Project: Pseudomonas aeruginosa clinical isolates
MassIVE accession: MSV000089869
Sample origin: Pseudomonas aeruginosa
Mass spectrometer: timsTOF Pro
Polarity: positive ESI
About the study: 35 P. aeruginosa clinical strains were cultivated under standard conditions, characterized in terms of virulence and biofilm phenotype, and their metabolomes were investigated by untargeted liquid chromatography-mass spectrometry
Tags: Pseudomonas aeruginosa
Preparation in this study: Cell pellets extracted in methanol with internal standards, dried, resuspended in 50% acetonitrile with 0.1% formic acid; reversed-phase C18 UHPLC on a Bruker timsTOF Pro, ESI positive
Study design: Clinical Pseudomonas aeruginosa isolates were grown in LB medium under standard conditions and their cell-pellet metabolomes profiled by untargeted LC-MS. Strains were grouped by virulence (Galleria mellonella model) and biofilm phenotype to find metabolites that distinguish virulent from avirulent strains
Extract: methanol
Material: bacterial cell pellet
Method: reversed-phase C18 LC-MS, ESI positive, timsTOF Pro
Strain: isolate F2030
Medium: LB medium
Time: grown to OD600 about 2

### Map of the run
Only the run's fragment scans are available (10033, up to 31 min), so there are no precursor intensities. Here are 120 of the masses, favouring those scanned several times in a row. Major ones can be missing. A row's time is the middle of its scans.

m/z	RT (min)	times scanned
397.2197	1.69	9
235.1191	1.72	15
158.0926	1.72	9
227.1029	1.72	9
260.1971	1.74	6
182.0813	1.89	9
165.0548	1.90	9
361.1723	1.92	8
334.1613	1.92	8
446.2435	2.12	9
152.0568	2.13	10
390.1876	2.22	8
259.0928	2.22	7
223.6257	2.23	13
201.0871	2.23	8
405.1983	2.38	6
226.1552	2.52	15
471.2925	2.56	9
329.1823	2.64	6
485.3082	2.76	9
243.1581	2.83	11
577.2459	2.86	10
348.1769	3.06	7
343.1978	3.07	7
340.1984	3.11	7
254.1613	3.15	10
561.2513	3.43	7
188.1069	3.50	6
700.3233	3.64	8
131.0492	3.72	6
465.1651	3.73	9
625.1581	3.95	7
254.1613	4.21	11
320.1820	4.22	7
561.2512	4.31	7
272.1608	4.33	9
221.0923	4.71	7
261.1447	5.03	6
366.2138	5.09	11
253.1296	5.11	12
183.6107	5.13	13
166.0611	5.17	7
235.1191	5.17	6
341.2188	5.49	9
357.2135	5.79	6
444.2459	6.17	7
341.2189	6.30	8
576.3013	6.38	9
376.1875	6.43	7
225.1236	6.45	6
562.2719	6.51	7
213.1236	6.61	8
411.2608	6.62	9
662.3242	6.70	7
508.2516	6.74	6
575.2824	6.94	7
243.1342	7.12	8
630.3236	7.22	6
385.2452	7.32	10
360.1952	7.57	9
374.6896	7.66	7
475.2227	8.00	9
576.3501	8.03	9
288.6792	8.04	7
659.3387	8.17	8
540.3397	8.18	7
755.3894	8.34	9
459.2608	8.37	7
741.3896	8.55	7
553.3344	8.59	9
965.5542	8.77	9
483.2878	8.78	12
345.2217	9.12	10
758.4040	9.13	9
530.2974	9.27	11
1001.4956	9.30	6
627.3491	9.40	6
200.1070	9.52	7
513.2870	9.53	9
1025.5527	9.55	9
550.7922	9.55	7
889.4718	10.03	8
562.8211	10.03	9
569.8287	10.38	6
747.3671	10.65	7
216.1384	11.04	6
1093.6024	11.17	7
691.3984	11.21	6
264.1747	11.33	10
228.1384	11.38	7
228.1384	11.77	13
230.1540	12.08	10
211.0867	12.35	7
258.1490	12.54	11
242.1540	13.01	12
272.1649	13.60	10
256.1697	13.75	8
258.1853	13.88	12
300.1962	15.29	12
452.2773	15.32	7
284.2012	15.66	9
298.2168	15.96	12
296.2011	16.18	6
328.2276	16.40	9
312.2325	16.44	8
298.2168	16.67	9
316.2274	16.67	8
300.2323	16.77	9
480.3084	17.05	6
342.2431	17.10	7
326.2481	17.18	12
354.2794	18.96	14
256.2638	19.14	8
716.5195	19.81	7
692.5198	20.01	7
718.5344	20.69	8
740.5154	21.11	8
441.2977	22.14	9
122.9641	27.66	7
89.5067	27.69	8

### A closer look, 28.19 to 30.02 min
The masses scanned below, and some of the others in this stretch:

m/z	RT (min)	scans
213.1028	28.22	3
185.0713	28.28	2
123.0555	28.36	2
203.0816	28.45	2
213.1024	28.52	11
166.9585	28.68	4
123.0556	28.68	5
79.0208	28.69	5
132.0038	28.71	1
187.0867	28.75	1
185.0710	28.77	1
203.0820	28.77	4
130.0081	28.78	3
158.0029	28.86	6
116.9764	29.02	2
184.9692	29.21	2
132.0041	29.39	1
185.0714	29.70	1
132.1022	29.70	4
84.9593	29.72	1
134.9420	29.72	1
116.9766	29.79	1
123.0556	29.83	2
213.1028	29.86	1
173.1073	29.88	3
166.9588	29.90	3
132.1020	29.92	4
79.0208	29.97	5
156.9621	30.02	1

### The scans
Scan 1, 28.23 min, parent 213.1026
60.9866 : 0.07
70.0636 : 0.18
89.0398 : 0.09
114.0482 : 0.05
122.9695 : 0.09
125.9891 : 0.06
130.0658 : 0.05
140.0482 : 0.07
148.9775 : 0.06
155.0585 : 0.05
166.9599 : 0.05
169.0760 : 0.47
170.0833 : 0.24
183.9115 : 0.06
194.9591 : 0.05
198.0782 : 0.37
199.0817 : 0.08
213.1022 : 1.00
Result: C13H13N2O+; most likely C13H12N2O as [M+H]+. No structure assigned.
Possible structures for C13H12N2O [M+H]+ (probability):
Harmine, COc1ccc2c(c1)[nH]c1c(C)nccc12 0.43
6-Methoxyharman, COc1ccc2[nH]c3c(C)nccc3c2c1 0.22
something else 0.35
Peak assignments:
213.1022 = C13H13N2O+ precursor
198.0782 = C12H10N2O+•
170.0833 = C11H10N2+•
169.0760 = C11H9N2+ (loss of C2H4O)
130.0658 = C9H8N+ (loss of C4H5NO)

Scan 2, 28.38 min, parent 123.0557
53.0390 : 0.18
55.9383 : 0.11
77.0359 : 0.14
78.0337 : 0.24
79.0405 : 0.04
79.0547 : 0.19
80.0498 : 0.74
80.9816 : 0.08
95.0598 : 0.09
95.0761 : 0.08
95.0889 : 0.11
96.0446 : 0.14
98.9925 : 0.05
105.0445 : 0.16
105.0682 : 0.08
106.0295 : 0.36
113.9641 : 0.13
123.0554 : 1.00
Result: C6H7N2O+; most likely C6H6N2O as [M+H]+. No structure assigned.
Possible structures for C6H6N2O [M+H]+ (probability):
Nicotinamide, NC(=O)c1cccnc1 0.43
something else 0.57
Peak assignments:
123.0554 = C6H7N2O+ precursor
106.0295 = C6H4NO+ (loss of NH3)
105.0445 = C6H5N2+ (loss of H2O)
96.0446 = C5H6NO+ (loss of HCN)
95.0598 = C5H7N2+ (loss of CO)
80.0498 = C5H6N+ (loss of HNCO)
78.0337 = C5H4N+ (loss of CH3NO)
53.0390 = C4H5+ (loss of C2H2N2O)

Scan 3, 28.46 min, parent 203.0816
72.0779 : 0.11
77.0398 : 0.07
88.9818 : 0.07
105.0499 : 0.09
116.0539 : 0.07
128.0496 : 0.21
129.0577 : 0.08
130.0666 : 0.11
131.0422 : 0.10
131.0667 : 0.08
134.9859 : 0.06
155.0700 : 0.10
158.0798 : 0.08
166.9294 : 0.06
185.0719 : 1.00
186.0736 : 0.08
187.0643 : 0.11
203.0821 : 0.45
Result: C11H11N2O2+; most likely C11H10N2O2 as [M+H]+. No structure assigned.
Possible structures for C11H10N2O2 [M+H]+ (probability):
Vasicinone, O=c1c2ccccc2nc2n1CCC2O 0.25
something else 0.75
Peak assignments:
203.0821 = C11H11N2O2+ precursor
185.0719 = C11H9N2O+ (loss of H2O)
128.0496 = C9H6N+ (loss of C2H5NO2)

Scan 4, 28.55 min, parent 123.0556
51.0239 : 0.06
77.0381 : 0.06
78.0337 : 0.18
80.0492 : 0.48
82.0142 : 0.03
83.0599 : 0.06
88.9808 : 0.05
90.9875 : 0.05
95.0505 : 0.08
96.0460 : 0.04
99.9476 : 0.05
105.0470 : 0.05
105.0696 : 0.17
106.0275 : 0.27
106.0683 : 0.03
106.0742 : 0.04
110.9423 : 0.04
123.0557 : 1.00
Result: C6H7N2O+; most likely C6H6N2O as [M+H]+. No structure assigned.
Possible structures for C6H6N2O [M+H]+ (probability):
Nicotinamide, NC(=O)c1cccnc1 0.34
Isonicotinamide, NC(=O)c1ccncc1 0.05
4H-pyrrolo[1,2-e][1,2,5]oxadiazine, C1=NOc2cccn2C1 0.04
something else 0.57
Peak assignments:
123.0557 = C6H7N2O+ precursor
80.0492 = C5H6N+ (loss of HNCO)
78.0337 = C5H4N+ (loss of CH3NO)
51.0239 = C4H3+ (loss of C2H4N2O)

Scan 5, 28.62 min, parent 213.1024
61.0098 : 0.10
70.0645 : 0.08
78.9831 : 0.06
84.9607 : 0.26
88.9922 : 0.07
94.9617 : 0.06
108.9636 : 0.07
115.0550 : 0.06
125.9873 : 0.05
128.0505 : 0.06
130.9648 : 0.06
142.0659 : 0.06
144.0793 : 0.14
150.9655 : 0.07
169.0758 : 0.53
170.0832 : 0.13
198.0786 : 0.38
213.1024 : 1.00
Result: C13H13N2O+; most likely C13H12N2O as [M+H]+. No structure assigned.
Possible structures for C13H12N2O [M+H]+ (probability):
Harmine, COc1ccc2c(c1)[nH]c1c(C)nccc12 0.34
7-methoxy-1-methyl-2H-pyrido[3,4-b]indole, COc1ccc2c3cc[nH]c(C)c-3nc2c1 0.24
6-Methoxyharman, COc1ccc2[nH]c3c(C)nccc3c2c1 0.14
something else 0.28
Peak assignments:
213.1024 = C13H13N2O+ precursor
198.0786 = C12H10N2O+•
170.0832 = C11H10N2+•
169.0758 = C11H9N2+ (loss of C2H4O)
142.0659 = C10H8N+ (loss of C3H5NO)
128.0505 = C9H6N+ (loss of C4H7NO)
115.0550 = C9H7+ (loss of C4H6N2O)
70.0645 = C4H8N+

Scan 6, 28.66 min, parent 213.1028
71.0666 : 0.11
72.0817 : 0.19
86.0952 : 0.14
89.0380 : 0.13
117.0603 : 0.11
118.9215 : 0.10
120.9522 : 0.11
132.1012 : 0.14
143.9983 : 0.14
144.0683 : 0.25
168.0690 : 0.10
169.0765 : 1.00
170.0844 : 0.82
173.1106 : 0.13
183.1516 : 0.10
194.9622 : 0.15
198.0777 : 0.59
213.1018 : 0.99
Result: C13H13N2O+; most likely C13H12N2O as [M+H]+. No structure assigned.
Possible structures for C13H12N2O [M+H]+ (probability):
Harmine, COc1ccc2c(c1)[nH]c1c(C)nccc12 0.34
6-Methoxyharman, COc1ccc2[nH]c3c(C)nccc3c2c1 0.17
something else 0.49
Peak assignments:
213.1018 = C13H13N2O+ precursor
170.0844 = C11H10N2+•
169.0765 = C11H9N2+ (loss of C2H4O)
168.0690 = C11H8N2+•
144.0683 = C9H8N2+•
89.0380 = C7H5+

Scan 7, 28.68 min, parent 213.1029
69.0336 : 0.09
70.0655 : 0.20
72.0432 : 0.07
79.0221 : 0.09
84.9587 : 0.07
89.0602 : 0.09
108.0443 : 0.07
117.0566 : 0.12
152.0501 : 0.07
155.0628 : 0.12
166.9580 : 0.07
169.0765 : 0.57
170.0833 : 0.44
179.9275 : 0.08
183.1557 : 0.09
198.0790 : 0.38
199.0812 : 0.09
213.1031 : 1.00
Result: C13H13N2O+; most likely C13H12N2O as [M+H]+. No structure assigned.
Peak assignments:
213.1031 = C13H13N2O+ precursor
198.0790 = C12H10N2O+•
170.0833 = C11H10N2+•
169.0765 = C11H9N2+ (loss of C2H4O)
152.0501 = C11H6N+ (loss of C2H7NO)
117.0566 = C8H7N+•
108.0443 = C6H6NO+
70.0655 = C4H8N+
69.0336 = C4H5O+

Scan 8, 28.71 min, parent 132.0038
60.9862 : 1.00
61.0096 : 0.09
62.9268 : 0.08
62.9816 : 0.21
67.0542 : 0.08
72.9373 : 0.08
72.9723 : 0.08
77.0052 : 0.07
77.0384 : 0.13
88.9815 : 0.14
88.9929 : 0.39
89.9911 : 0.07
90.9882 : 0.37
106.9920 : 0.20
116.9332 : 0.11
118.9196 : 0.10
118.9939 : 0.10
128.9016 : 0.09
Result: Unassigned.

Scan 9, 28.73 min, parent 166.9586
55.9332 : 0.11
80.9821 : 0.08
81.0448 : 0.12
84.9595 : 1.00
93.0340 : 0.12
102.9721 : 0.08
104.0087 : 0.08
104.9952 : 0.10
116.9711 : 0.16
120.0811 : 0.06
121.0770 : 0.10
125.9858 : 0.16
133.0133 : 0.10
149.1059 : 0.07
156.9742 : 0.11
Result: Likely inorganic or metal-containing ion. A better scan would help confirm this.

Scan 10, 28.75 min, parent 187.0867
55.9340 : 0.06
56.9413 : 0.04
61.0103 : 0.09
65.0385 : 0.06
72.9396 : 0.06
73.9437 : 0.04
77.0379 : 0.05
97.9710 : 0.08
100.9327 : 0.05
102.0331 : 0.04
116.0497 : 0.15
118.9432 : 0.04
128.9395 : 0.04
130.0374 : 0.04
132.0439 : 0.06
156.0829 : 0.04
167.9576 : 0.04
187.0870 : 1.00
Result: C11H11N2O+; most likely C11H10N2O as [M+H]+. No structure assigned.

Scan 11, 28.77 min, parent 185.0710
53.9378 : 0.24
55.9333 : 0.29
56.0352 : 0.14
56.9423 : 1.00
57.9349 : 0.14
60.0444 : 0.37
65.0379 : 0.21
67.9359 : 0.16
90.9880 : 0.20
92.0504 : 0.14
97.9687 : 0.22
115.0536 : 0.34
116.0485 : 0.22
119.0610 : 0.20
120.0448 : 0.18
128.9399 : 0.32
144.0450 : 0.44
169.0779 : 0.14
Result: Ion formula probably C11H9N2O+. Much of the strong signal is not assigned to this ion.

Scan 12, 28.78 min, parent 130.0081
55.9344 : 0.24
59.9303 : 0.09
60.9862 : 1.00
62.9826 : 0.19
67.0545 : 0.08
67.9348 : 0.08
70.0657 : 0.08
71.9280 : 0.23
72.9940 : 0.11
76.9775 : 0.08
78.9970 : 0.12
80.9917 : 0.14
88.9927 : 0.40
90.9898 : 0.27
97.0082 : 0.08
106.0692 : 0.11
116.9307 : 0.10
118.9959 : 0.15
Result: Unassigned.

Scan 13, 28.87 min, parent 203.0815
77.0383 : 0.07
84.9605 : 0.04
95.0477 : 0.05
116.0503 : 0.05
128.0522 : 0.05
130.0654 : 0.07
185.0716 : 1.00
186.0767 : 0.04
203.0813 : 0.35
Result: C11H11N2O2+; most likely C11H10N2O2 as [M+H]+. No structure assigned. A better scan would help confirm this.
Possible structures for C11H10N2O2 [M+H]+ (probability):
Vasicinone, O=c1c2ccccc2nc2n1CCC2O 0.23
something else 0.77
Peak assignments:
203.0813 = C11H11N2O2+ precursor
185.0716 = C11H9N2O+ (loss of H2O)
130.0654 = C9H8N+ (loss of C2H3NO2)
116.0503 = C8H6N+ (loss of C3H5NO2)
77.0383 = C6H5+

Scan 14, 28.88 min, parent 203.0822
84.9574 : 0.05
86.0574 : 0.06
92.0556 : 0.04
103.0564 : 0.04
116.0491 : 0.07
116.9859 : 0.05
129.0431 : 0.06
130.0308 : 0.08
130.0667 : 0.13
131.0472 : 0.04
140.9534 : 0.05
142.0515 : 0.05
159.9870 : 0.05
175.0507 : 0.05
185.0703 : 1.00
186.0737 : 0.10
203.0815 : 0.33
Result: C11H11N2O2+; most likely C11H10N2O2 as [M+H]+. No structure assigned.
Possible structures for C11H10N2O2 [M+H]+ (probability):
Vasicinone, O=c1c2ccccc2nc2n1CCC2O 0.25
something else 0.75
Peak assignments:
203.0815 = C11H11N2O2+ precursor
185.0703 = C11H9N2O+ (loss of H2O)
175.0507 = C9H7N2O2+ (loss of C2H4)
116.0491 = C8H6N+ (loss of C3H5NO2)

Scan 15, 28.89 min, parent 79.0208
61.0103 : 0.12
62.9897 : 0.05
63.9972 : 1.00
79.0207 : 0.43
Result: Likely Dimethyl sulfoxide, C[S+](C)[O-] (C2H6OS, [M+H]+).
Possible structures for C2H6OS [M+H]+ (probability):
Dimethyl sulfoxide, C[S+](C)[O-] 0.78
something else 0.22
Peak assignments:
79.0207 = C2H7OS+ precursor
62.9897 = CH3OS+ (loss of CH4)
61.0103 = C2H5S+ (loss of H2O)

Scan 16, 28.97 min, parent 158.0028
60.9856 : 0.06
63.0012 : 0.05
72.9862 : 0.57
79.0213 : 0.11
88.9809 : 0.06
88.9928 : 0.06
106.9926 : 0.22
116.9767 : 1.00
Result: Likely inorganic or metal-containing ion.

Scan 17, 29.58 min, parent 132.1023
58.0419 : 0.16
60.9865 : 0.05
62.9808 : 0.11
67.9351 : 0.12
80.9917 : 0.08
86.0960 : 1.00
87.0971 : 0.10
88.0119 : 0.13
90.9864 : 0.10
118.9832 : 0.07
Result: C6H14NO2+; most likely C6H13NO2 as [M+H]+. No structure assigned.
Possible structures for C6H13NO2 [M+H]+ (probability):
Leucine, CC(C)CC(N)C(=O)O 0.34
Isoleucine, CCC(C)C(N)C(=O)O 0.06
something else 0.60
Peak assignments:
86.0960 = C5H12N+ (loss of CH2O2)

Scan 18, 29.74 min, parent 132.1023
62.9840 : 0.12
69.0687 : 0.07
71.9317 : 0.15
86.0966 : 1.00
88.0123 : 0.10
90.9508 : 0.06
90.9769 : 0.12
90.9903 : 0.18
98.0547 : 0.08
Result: C6H14NO2+; most likely C6H13NO2 as [M+H]+. No structure assigned.
Possible structures for C6H13NO2 [M+H]+ (probability):
Leucine, CC(C)CC(N)C(=O)O 0.34
Norleucine, CCCCC(N)C(=O)O 0.07
something else 0.59
Peak assignments:
86.0966 = C5H12N+ (loss of CH2O2)

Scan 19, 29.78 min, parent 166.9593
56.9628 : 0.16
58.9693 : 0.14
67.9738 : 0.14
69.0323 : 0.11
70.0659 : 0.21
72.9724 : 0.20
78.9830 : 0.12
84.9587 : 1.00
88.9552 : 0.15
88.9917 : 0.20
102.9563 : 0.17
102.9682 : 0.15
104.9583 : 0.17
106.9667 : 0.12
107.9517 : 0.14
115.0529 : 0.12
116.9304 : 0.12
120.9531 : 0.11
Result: Likely inorganic or metal-containing ion.

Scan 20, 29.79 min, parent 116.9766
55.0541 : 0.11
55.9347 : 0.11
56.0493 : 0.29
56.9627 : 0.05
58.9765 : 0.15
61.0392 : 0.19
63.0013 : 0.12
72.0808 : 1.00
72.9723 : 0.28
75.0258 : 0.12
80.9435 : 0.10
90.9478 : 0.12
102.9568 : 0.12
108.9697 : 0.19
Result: No annotation.

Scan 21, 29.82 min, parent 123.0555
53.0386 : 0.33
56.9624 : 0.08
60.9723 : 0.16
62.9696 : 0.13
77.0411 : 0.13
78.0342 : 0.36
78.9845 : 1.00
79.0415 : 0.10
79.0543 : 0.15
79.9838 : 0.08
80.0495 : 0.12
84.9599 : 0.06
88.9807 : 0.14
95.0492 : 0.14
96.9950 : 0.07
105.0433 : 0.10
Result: Composition C6H7N2O+; not identified further. Much of the strong signal is not assigned to this ion.

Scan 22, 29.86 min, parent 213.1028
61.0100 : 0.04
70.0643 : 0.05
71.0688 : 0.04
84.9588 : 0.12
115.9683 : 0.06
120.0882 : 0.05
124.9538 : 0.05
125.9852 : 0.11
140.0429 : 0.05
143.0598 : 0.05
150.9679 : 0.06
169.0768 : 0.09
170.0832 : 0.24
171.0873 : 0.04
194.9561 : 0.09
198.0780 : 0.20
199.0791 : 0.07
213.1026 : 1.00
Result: C13H13N2O+; most likely C13H12N2O as [M+H]+. No structure assigned.

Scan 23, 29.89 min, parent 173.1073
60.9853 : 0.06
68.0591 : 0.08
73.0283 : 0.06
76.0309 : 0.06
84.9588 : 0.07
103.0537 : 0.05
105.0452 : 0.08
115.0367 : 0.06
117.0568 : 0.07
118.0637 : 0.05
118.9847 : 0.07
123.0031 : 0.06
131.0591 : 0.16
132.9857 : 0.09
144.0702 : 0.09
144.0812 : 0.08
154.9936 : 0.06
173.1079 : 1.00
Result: Ion formula probably C11H13N2+.

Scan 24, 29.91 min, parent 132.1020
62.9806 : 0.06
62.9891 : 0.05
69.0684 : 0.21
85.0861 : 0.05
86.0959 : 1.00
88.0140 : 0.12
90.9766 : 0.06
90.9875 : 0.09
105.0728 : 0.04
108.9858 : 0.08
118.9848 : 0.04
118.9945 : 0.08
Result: [M+H]+ of C6H13NO2; a weak lead is Leucine, CC(C)CC(N)C(=O)O or something close to it. Likely class: Carboxylic acids and derivatives. A better scan would help confirm this.
Peak assignments:
86.0959 = C5H12N+ (loss of CH2O2)

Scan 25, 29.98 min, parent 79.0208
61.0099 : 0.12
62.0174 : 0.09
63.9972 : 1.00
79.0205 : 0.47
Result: Likely Dimethyl sulfoxide, C[S+](C)[O-] (C2H6OS, [M+H]+).
Possible structures for C2H6OS [M+H]+ (probability):
Dimethyl sulfoxide, C[S+](C)[O-] 0.78
something else 0.22
Peak assignments:
79.0205 = C2H7OS+ precursor
61.0099 = C2H5S+ (loss of H2O)

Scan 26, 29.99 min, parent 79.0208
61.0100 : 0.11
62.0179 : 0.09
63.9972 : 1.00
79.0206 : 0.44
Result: C2H6OS, seen as [M+H]+; assigned to Dimethyl sulfoxide, C[S+](C)[O-].
Possible structures for C2H6OS [M+H]+ (probability):
Dimethyl sulfoxide, C[S+](C)[O-] 0.90
something else 0.10
Peak assignments:
79.0206 = C2H7OS+ precursor
61.0100 = C2H5S+ (loss of H2O)

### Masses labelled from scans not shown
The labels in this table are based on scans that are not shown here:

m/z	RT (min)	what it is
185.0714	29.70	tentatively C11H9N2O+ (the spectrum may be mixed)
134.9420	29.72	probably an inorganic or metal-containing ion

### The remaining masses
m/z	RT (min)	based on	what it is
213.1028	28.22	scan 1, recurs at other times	probably C13H12N2O [M+H]+ (perhaps background, or a peak's tail)
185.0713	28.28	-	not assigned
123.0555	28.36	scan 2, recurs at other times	probably C6H6N2O [M+H]+ (perhaps background, or a peak's tail)
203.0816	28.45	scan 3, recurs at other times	probably C11H10N2O2 [M+H]+ (perhaps background, or a peak's tail)
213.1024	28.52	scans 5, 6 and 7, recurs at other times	probably C13H12N2O [M+H]+ (perhaps background, or a peak's tail)
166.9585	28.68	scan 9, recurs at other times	probably an inorganic or metal-containing ion (perhaps background, or a peak's tail)
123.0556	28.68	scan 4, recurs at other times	probably C6H6N2O [M+H]+ (perhaps background, or a peak's tail)
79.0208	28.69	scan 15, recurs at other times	likely Dimethyl sulfoxide, C2H6OS [M+H]+, usually a lab contaminant (perhaps background, or a peak's tail)
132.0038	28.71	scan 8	not assigned
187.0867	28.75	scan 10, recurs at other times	probably C11H10N2O [M+H]+ (perhaps background, or a peak's tail)
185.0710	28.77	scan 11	tentatively C11H9N2O+ (the spectrum may be mixed)
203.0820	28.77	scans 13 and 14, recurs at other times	probably C11H10N2O2 [M+H]+ (perhaps background, or a peak's tail)
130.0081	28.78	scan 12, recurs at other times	not assigned (perhaps background, or a peak's tail)
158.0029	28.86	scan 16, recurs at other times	probably an inorganic or metal-containing ion (perhaps background, or a peak's tail)
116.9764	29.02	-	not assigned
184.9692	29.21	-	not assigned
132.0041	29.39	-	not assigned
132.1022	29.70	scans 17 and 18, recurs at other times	probably C6H13NO2 [M+H]+ (perhaps background, or a peak's tail)
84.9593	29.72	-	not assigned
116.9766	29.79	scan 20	not assigned
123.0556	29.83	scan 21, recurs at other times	probably C6H7N2O+ (the spectrum may be mixed) (perhaps background, or a peak's tail)
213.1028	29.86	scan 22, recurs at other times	probably C13H12N2O [M+H]+ (perhaps background, or a peak's tail)
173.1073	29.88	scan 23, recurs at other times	tentatively C11H13N2+ (perhaps background, or a peak's tail)
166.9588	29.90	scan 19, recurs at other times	probably an inorganic or metal-containing ion (perhaps background, or a peak's tail)
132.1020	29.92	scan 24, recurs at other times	tentatively Leucine or an isomer, C6H13NO2 [M+H]+ (perhaps background, or a peak's tail)
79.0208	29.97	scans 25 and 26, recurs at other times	likely Dimethyl sulfoxide, C2H6OS [M+H]+, usually a lab contaminant (perhaps background, or a peak's tail)
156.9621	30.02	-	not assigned